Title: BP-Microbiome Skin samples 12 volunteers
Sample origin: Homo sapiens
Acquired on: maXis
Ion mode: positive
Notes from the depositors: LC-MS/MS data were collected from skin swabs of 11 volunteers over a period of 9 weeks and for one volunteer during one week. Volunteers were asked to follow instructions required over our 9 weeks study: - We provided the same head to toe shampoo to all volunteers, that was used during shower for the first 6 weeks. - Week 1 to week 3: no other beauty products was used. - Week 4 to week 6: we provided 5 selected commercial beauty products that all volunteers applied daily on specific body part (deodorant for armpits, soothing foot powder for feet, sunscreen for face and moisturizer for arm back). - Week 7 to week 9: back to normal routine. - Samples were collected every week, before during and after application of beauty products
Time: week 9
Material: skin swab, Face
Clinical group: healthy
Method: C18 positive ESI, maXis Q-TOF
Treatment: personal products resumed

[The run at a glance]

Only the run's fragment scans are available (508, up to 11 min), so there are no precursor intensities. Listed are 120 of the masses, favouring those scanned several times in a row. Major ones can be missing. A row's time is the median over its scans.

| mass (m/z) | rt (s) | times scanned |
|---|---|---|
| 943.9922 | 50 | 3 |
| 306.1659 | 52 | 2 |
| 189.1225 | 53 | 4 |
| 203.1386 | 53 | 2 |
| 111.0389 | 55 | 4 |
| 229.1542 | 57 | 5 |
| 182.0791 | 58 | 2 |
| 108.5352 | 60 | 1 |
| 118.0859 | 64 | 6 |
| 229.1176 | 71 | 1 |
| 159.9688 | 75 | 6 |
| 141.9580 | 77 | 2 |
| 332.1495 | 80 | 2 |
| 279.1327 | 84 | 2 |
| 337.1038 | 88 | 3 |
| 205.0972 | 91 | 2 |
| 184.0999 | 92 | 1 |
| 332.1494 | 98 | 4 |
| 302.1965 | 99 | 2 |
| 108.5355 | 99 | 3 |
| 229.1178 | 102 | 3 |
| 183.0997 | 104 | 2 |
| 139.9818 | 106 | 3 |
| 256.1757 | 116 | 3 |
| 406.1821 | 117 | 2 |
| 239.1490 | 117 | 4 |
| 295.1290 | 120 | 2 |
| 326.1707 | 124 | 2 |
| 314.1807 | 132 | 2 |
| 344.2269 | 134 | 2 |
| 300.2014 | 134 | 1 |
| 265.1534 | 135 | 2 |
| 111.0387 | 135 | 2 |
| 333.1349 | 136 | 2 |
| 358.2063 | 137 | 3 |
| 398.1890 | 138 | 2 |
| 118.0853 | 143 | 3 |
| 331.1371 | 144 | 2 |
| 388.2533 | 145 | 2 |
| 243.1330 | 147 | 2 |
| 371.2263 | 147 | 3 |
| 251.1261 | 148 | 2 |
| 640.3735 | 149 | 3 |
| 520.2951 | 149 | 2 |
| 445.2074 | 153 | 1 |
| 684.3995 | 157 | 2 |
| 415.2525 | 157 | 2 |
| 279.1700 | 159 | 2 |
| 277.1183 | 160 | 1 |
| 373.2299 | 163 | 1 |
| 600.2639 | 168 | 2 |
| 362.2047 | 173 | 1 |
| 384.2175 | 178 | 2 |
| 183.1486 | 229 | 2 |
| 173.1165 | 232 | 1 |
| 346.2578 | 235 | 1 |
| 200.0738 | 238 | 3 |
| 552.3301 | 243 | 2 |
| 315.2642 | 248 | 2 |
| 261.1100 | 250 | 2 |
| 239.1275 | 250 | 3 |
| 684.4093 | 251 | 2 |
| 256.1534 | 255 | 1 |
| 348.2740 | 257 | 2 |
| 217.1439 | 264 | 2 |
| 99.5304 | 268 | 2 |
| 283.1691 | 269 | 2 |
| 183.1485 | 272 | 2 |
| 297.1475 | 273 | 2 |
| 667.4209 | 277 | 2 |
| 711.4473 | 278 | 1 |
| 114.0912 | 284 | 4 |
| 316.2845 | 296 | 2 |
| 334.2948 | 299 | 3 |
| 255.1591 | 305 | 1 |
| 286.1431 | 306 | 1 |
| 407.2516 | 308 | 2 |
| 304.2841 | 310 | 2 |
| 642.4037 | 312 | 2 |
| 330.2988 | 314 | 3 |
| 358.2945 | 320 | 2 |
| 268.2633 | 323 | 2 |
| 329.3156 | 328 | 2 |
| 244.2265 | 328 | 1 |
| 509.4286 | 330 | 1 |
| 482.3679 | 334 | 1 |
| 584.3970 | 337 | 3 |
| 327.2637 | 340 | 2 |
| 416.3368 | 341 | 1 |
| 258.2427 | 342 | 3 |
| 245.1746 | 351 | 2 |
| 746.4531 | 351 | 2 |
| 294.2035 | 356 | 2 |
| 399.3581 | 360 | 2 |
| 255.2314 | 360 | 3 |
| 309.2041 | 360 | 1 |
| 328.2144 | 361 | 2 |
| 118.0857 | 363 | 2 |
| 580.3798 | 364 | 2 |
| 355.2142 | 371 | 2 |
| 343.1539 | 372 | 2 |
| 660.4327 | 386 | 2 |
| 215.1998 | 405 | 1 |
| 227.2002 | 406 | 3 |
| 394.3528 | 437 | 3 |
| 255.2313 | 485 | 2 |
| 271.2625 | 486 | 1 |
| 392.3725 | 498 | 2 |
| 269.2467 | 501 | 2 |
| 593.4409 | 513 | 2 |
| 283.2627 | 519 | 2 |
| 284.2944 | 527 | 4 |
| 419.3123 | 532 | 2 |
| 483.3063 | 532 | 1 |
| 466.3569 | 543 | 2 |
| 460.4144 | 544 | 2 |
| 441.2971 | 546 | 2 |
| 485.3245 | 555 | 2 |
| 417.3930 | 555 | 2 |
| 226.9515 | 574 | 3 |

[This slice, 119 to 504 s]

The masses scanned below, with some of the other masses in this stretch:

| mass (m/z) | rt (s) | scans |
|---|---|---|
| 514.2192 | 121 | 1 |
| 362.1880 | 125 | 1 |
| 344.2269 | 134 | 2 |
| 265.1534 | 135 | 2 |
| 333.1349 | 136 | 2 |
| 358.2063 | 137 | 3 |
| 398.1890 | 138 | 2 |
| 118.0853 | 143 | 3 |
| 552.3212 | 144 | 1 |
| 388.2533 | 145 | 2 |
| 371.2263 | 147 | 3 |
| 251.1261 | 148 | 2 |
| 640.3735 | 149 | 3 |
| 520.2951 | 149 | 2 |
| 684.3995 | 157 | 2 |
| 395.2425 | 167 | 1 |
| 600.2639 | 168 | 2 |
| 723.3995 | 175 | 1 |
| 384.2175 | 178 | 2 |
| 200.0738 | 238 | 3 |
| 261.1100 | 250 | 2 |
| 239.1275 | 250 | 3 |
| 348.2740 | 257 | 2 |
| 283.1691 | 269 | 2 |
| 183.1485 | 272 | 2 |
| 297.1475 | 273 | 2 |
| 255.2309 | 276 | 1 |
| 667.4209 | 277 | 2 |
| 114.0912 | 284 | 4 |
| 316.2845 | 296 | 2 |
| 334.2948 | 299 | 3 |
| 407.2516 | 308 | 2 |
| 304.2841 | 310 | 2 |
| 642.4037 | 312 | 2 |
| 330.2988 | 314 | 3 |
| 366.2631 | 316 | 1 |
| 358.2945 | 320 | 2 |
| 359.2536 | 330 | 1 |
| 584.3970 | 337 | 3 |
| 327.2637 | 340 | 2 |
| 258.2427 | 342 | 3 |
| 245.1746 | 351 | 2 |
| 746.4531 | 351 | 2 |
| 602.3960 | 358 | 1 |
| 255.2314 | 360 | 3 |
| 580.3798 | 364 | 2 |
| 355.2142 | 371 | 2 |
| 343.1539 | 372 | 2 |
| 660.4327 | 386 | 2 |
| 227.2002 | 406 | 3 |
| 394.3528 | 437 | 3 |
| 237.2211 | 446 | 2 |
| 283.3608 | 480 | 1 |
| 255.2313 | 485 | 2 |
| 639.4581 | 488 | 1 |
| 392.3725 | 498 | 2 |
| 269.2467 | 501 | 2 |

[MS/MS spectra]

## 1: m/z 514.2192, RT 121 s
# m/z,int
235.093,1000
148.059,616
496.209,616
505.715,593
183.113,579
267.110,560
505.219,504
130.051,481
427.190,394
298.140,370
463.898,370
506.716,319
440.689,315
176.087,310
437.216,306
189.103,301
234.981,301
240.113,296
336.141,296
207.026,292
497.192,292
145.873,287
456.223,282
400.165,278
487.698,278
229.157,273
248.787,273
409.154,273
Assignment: Tentative formulas, best first: C23H36N3O8S+ 0.19. Mass differences fit NH3 to 497.192, H2O to 496.209.

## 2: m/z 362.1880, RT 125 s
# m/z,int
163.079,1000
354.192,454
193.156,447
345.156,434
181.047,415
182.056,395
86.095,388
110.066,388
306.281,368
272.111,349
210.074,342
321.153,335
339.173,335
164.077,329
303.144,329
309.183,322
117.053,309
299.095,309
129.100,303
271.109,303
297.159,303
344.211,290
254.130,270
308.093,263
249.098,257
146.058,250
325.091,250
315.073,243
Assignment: Small ions: 117.053 C5H9O3+, 86.095 C5H12N+.

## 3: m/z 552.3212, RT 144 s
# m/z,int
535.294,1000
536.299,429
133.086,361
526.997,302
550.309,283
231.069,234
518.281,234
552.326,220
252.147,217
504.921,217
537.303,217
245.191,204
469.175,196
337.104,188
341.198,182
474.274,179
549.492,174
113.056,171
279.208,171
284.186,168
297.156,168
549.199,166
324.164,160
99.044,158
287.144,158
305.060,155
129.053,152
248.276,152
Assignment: Mass differences fit NH3 to 535.294, C6H6 to 474.274.

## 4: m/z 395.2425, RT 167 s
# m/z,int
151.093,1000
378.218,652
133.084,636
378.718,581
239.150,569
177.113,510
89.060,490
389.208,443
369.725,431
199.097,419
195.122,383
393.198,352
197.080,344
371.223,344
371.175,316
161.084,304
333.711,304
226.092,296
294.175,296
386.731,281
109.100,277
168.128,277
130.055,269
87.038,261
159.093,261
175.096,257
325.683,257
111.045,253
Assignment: Mass differences fit NH3 to 378.218. Small ions: 89.060 C4H9O2+.

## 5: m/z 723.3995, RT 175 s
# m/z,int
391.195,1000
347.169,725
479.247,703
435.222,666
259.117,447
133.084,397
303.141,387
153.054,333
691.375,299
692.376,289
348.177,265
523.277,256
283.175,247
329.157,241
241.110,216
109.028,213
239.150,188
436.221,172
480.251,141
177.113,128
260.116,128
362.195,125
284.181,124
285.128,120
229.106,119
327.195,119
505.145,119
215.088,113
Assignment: Mass differences fit CH4O to 691.375.

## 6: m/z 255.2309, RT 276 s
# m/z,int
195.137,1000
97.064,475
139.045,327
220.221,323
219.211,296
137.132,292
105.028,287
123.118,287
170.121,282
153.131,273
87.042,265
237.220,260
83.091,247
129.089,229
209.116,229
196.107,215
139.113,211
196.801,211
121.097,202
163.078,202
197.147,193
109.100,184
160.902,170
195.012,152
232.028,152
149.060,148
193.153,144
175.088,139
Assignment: Ion formula probably C16H31O2+. Some main peaks are unassigned, so the spectrum may be mixed.

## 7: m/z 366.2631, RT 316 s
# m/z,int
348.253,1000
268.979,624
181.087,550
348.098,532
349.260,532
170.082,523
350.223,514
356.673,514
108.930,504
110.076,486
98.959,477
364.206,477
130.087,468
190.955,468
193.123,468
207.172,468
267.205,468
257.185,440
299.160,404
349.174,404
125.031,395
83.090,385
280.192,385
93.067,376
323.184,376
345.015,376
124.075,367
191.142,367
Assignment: Ion formula probably C21H36NO4+. Some main peaks are unassigned, so the spectrum may be mixed.

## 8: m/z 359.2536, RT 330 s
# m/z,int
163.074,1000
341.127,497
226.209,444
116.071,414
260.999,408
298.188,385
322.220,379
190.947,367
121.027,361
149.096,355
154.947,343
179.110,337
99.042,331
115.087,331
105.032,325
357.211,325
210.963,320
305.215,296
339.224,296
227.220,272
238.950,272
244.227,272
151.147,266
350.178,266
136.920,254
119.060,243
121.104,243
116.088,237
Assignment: Small ions: 116.071 C5H10NO2+, 115.087 C5H11N2O+.

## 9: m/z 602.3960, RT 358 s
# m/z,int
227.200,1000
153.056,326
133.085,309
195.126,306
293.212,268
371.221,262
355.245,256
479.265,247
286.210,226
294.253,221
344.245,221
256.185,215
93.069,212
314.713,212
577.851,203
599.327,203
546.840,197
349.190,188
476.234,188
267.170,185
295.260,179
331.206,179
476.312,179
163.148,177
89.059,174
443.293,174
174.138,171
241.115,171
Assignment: Small ions: 163.148 C12H19+, 89.059 C4H9O2+.

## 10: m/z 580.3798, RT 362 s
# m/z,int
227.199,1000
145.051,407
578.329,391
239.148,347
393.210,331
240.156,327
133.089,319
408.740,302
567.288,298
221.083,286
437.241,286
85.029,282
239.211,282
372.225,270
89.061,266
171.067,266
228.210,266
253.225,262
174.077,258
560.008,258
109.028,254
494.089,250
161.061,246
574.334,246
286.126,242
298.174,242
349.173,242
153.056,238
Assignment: Small ions: 89.061 C4H9O2+, 85.029 C4H5O2+.

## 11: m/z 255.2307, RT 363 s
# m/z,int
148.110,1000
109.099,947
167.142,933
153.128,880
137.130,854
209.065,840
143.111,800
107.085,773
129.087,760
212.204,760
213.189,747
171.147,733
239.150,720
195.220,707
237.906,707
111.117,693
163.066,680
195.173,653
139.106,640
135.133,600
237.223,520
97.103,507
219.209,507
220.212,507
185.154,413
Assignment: Ion formula probably C16H31O2+. Some main peaks are unassigned, so the spectrum may be mixed.

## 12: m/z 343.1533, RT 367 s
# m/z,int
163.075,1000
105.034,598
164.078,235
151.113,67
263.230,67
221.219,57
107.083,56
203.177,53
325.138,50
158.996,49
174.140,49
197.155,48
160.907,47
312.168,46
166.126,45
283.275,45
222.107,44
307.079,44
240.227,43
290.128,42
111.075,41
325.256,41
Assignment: Tentatively Di(propylene glycol) dibenzoate, CC(COCC(C)OC(=O)c1ccccc1)OC(=O)c1ccccc1 (C20H22O5, [M+H]+). A better scan would help confirm this. (p = 0.56).
Candidates for C20H22O5 [M+H]+, with the chance of each:
  Di(propylene glycol) dibenzoate, CC(COCC(C)OC(=O)c1ccccc1)OC(=O)c1ccccc1: 0.56
  2-(2-benzoyloxypropoxy)propyl benzoate, CC(COC(=O)c1ccccc1)OCC(C)OC(=O)c1ccccc1: 0.07
  3-(3-benzoyloxypropoxy)propyl benzoate, O=C(OCCCOCCCOC(=O)c1ccccc1)c1ccccc1: 0.05
  none of these: 0.32
Annotated peaks:
  105.034 C7H5O+
  151.113 C10H15O+
  163.075 C10H11O2+

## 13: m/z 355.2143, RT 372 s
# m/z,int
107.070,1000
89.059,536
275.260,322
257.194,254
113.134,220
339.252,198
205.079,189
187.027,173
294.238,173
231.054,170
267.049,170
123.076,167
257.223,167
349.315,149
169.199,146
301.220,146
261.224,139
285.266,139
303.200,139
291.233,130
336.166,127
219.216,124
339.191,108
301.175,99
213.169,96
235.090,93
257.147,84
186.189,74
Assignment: [M+H]+ of C16H34O6S; probably 2-(2-dodecoxyethoxy)ethyl hydrogen sulfate, CCCCCCCCCCCCOCCOCCOS(=O)(=O)O or a near isomer. A better scan would help confirm this. (p = 0.71).
Annotated peaks:
  89.059 C4H9O2+
  107.070 C4H11O3+
  113.134 C8H17+
  187.027 C4H11O6S+
  213.169 C13H25S+
  257.194 C15H29OS+
  275.260 C16H35O3+ (loss of SO3)

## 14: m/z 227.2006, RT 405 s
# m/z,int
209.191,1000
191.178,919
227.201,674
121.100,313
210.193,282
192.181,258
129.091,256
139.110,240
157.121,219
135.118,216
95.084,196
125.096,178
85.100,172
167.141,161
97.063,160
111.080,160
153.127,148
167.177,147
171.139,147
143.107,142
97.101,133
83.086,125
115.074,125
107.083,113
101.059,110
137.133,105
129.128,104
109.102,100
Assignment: Tentatively delta-Tetradecalactone, CCCCCCCCCC1CCCC(=O)O1 or a related isomer (C14H26O2, [M+H]+). (p = 0.51).
Candidates for C14H26O2 [M+H]+, with the chance of each:
  delta-Tetradecalactone, CCCCCCCCCC1CCCC(=O)O1: 0.36
  gamma-Tetradecalactone, CCCCCCCCCCC1CCC(=O)O1: 0.07
  8-heptyloxocan-2-one, CCCCCCCC1CCCCCC(=O)O1: 0.04
  none of these: 0.53
Annotated peaks:
  83.086 C6H11+
  85.100 C6H13+
  97.101 C7H13+
  101.059 C5H9O2+
  109.102 C8H13+
  111.080 C7H11O+
  121.100 C9H13+
  125.096 C8H13O+
  129.091 C7H13O2+ (loss of C7H14)
  129.128 C8H17O+ (loss of C6H10O)
  137.133 C10H17+ (loss of C4H10O2)
  143.107 C8H15O2+ (loss of C6H12)
  153.127 C10H17O+ (loss of C4H10O)
  157.121 C9H17O2+ (loss of C5H10)
  171.139 C10H19O2+ (loss of C4H8)
  191.178 C14H23+ (loss of 2 H2O)
  209.191 C14H25O+ (loss of H2O)
  227.201 C14H27O2+ precursor

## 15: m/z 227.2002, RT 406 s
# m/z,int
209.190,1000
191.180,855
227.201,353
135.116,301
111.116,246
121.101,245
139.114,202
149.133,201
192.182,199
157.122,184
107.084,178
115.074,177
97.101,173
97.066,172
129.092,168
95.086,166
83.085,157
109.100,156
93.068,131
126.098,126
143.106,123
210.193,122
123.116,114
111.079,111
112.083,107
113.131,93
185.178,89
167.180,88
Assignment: Tentatively delta-Tetradecalactone, CCCCCCCCCC1CCCC(=O)O1 or a related isomer (C14H26O2, [M+H]+). (p = 0.51).
Candidates for C14H26O2 [M+H]+, with the chance of each:
  delta-Tetradecalactone, CCCCCCCCCC1CCCC(=O)O1: 0.36
  gamma-Tetradecalactone, CCCCCCCCCCC1CCC(=O)O1: 0.07
  8-heptyloxocan-2-one, CCCCCCCC1CCCCCC(=O)O1: 0.04
  none of these: 0.53
Annotated peaks:
  83.085 C6H11+
  95.086 C7H11+
  97.101 C7H13+
  107.084 C8H11+
  109.100 C8H13+
  111.079 C7H11O+
  111.116 C8H15+
  115.074 C6H11O2+
  121.101 C9H13+
  123.116 C9H15+
  143.106 C8H15O2+ (loss of C6H12)
  149.133 C11H17+
  157.122 C9H17O2+ (loss of C5H10)
  167.180 C12H23+ (loss of C2H4O2)
  191.180 C14H23+ (loss of 2 H2O)
  209.190 C14H25O+ (loss of H2O)
  227.201 C14H27O2+ precursor

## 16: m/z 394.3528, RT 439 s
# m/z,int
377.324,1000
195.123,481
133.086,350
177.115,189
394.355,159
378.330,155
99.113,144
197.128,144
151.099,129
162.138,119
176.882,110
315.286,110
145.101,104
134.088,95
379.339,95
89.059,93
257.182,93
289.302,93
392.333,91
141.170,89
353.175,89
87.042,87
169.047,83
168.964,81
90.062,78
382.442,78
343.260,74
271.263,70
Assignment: C21H48NO5+; most likely C21H44O5 as [M+NH4]+. No structure assigned. A better scan would help confirm this. (p = 0.92).
Candidates for C21H44O5 [M+NH4]+, with the chance of each:
  2-[2-[2-(2-tridecoxyethoxy)ethoxy]ethoxy]ethanol, CCCCCCCCCCCCCOCCOCCOCCOCCO: 0.21
  2-[2-[2-[2-(11-methyldodecoxy)ethoxy]ethoxy]ethoxy]ethanol, CC(C)CCCCCCCCCCOCCOCCOCCOCCO: 0.09
  CCCCCCCCCC(C)CCOCCOCCOCCOCCO (in silico): 0.03
  none of these: 0.67
Annotated peaks:
  145.101 C11H13+
  195.123 C8H19O5+
  315.286 C19H39O3+
  377.324 C21H45O5+ (loss of NH3)
  394.355 C21H48NO5+ precursor

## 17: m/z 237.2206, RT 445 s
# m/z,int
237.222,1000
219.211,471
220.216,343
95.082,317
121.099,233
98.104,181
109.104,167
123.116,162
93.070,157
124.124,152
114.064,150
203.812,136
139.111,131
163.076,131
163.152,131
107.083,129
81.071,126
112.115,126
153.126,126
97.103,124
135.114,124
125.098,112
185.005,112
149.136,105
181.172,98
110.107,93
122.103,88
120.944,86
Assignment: Ion formula C16H29O+; adduct and structure open. Some main peaks are unassigned, so the spectrum may be mixed.

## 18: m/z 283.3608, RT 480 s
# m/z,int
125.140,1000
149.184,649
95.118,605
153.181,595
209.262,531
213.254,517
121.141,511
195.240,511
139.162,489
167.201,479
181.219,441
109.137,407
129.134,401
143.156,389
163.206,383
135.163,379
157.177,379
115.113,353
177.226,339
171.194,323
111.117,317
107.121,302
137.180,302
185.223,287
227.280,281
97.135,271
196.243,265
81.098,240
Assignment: Not annotated.

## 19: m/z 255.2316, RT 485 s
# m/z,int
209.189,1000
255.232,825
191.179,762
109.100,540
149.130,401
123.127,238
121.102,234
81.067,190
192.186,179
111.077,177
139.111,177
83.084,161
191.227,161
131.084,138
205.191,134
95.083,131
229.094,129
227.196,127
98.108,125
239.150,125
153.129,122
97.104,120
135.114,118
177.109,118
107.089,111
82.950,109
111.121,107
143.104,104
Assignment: Probably FA 14:1 ethyl ester, C16H30O2, as [M+H]+. (p = 0.72).
Annotated peaks:
  83.084 C6H11+
  109.100 C8H13+
  121.102 C9H13+
  139.111 C9H15O+
  191.179 C14H23+
  209.189 C14H25O+ (loss of C2H6O)
  255.232 C16H31O2+ precursor

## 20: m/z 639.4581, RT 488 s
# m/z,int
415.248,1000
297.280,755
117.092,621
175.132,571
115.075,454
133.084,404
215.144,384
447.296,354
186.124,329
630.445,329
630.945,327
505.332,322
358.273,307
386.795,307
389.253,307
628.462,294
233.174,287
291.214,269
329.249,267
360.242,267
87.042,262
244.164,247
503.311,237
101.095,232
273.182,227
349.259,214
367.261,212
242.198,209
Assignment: Small ions: 117.092 C6H13O2+.

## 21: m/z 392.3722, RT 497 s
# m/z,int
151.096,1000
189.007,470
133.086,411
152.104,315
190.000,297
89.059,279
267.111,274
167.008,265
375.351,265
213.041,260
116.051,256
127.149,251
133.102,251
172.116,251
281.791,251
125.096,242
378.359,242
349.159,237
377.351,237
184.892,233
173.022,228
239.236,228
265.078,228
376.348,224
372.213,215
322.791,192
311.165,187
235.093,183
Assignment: Ion formula C22H50NO4+; adduct and structure open. A better scan would help confirm this.

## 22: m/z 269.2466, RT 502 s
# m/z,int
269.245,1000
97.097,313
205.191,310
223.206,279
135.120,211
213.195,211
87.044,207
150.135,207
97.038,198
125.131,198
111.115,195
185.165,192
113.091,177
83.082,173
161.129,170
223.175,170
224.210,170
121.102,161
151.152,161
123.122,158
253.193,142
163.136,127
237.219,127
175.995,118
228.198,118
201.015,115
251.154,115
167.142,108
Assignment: Ion formula probably C17H33O2+. A better scan would help confirm this. Some main peaks are unassigned, so the spectrum may be mixed.

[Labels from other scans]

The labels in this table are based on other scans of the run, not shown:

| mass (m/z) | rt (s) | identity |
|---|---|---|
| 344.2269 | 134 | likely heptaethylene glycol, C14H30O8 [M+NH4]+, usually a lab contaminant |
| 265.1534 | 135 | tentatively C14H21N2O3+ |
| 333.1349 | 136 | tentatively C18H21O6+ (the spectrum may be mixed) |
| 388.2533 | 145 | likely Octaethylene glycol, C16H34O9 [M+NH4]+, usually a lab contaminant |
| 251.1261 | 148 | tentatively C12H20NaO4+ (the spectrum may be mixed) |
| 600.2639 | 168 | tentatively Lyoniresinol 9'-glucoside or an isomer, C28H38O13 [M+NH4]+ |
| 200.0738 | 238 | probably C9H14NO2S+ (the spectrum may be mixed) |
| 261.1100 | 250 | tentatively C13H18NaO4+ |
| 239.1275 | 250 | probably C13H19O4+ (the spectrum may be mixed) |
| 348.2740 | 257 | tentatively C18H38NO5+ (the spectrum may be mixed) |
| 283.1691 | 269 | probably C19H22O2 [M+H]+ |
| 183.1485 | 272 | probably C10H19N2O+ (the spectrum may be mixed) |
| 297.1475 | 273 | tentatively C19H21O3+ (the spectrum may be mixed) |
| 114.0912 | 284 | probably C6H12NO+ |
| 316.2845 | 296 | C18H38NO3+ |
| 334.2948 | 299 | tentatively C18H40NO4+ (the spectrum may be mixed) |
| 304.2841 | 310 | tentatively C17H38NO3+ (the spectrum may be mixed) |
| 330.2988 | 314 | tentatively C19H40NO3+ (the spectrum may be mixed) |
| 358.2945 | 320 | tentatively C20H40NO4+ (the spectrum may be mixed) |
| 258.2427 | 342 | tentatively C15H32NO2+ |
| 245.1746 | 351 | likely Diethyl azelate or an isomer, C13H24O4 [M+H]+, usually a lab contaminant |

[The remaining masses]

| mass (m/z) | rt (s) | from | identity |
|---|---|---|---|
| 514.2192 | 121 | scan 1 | unlabelled |
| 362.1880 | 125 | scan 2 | unlabelled |
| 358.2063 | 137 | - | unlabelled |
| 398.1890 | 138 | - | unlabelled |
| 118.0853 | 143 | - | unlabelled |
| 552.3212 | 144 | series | probably a PEG-type polymer or detergent, in a series with steps of C2H4O |
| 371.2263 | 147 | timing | probably [M+H]+ of the molecule that gives 388.2533 (likely Octaethylene glycol), usually a lab contaminant |
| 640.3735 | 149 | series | probably a PEG-type polymer or detergent, in a series with steps of C2H4O |
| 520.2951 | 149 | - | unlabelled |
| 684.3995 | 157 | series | probably a PEG-type polymer or detergent, in a series with steps of C2H4O |
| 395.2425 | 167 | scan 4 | unlabelled |
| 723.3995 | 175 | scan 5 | unlabelled |
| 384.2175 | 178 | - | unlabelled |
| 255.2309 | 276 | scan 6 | tentatively C16H31O2+ (the spectrum may be mixed) |
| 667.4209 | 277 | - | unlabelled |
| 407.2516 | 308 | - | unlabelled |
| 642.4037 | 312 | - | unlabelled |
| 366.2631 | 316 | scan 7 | tentatively C21H36NO4+ (the spectrum may be mixed) |
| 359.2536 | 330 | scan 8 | unlabelled |
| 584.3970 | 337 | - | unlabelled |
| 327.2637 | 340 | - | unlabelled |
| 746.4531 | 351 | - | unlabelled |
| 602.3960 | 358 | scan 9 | unlabelled |
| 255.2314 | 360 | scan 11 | tentatively C16H31O2+ (the spectrum may be mixed) |
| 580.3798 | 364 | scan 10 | unlabelled |
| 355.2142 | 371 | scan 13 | likely 2-(2-dodecoxyethoxy)ethyl hydrogen sulfate or an isomer, C16H34O6S [M+H]+, usually a lab contaminant |
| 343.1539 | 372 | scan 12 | tentatively Di(propylene glycol) dibenzoate, C20H22O5 [M+H]+, usually a lab contaminant |
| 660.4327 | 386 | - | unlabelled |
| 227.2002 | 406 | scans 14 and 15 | tentatively delta-Tetradecalactone or an isomer, C14H26O2 [M+H]+ |
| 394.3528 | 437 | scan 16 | probably C21H44O5 [M+NH4]+ |
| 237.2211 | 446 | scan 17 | probably C16H29O+ (the spectrum may be mixed) |
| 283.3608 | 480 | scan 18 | unlabelled |
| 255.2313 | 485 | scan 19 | likely FA 14:1 ethyl ester, C16H30O2 [M+H]+ |
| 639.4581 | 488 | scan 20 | unlabelled |
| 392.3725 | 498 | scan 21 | probably C22H50NO4+ |
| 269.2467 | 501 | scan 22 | tentatively C17H33O2+ (the spectrum may be mixed) |

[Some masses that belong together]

- At 145 s, 2 masses probably come from one molecule, likely Octaethylene glycol (C16H34O9), usually a lab contaminant: 388.2533 [M+NH4]+ and 371.2263 [M+H]+.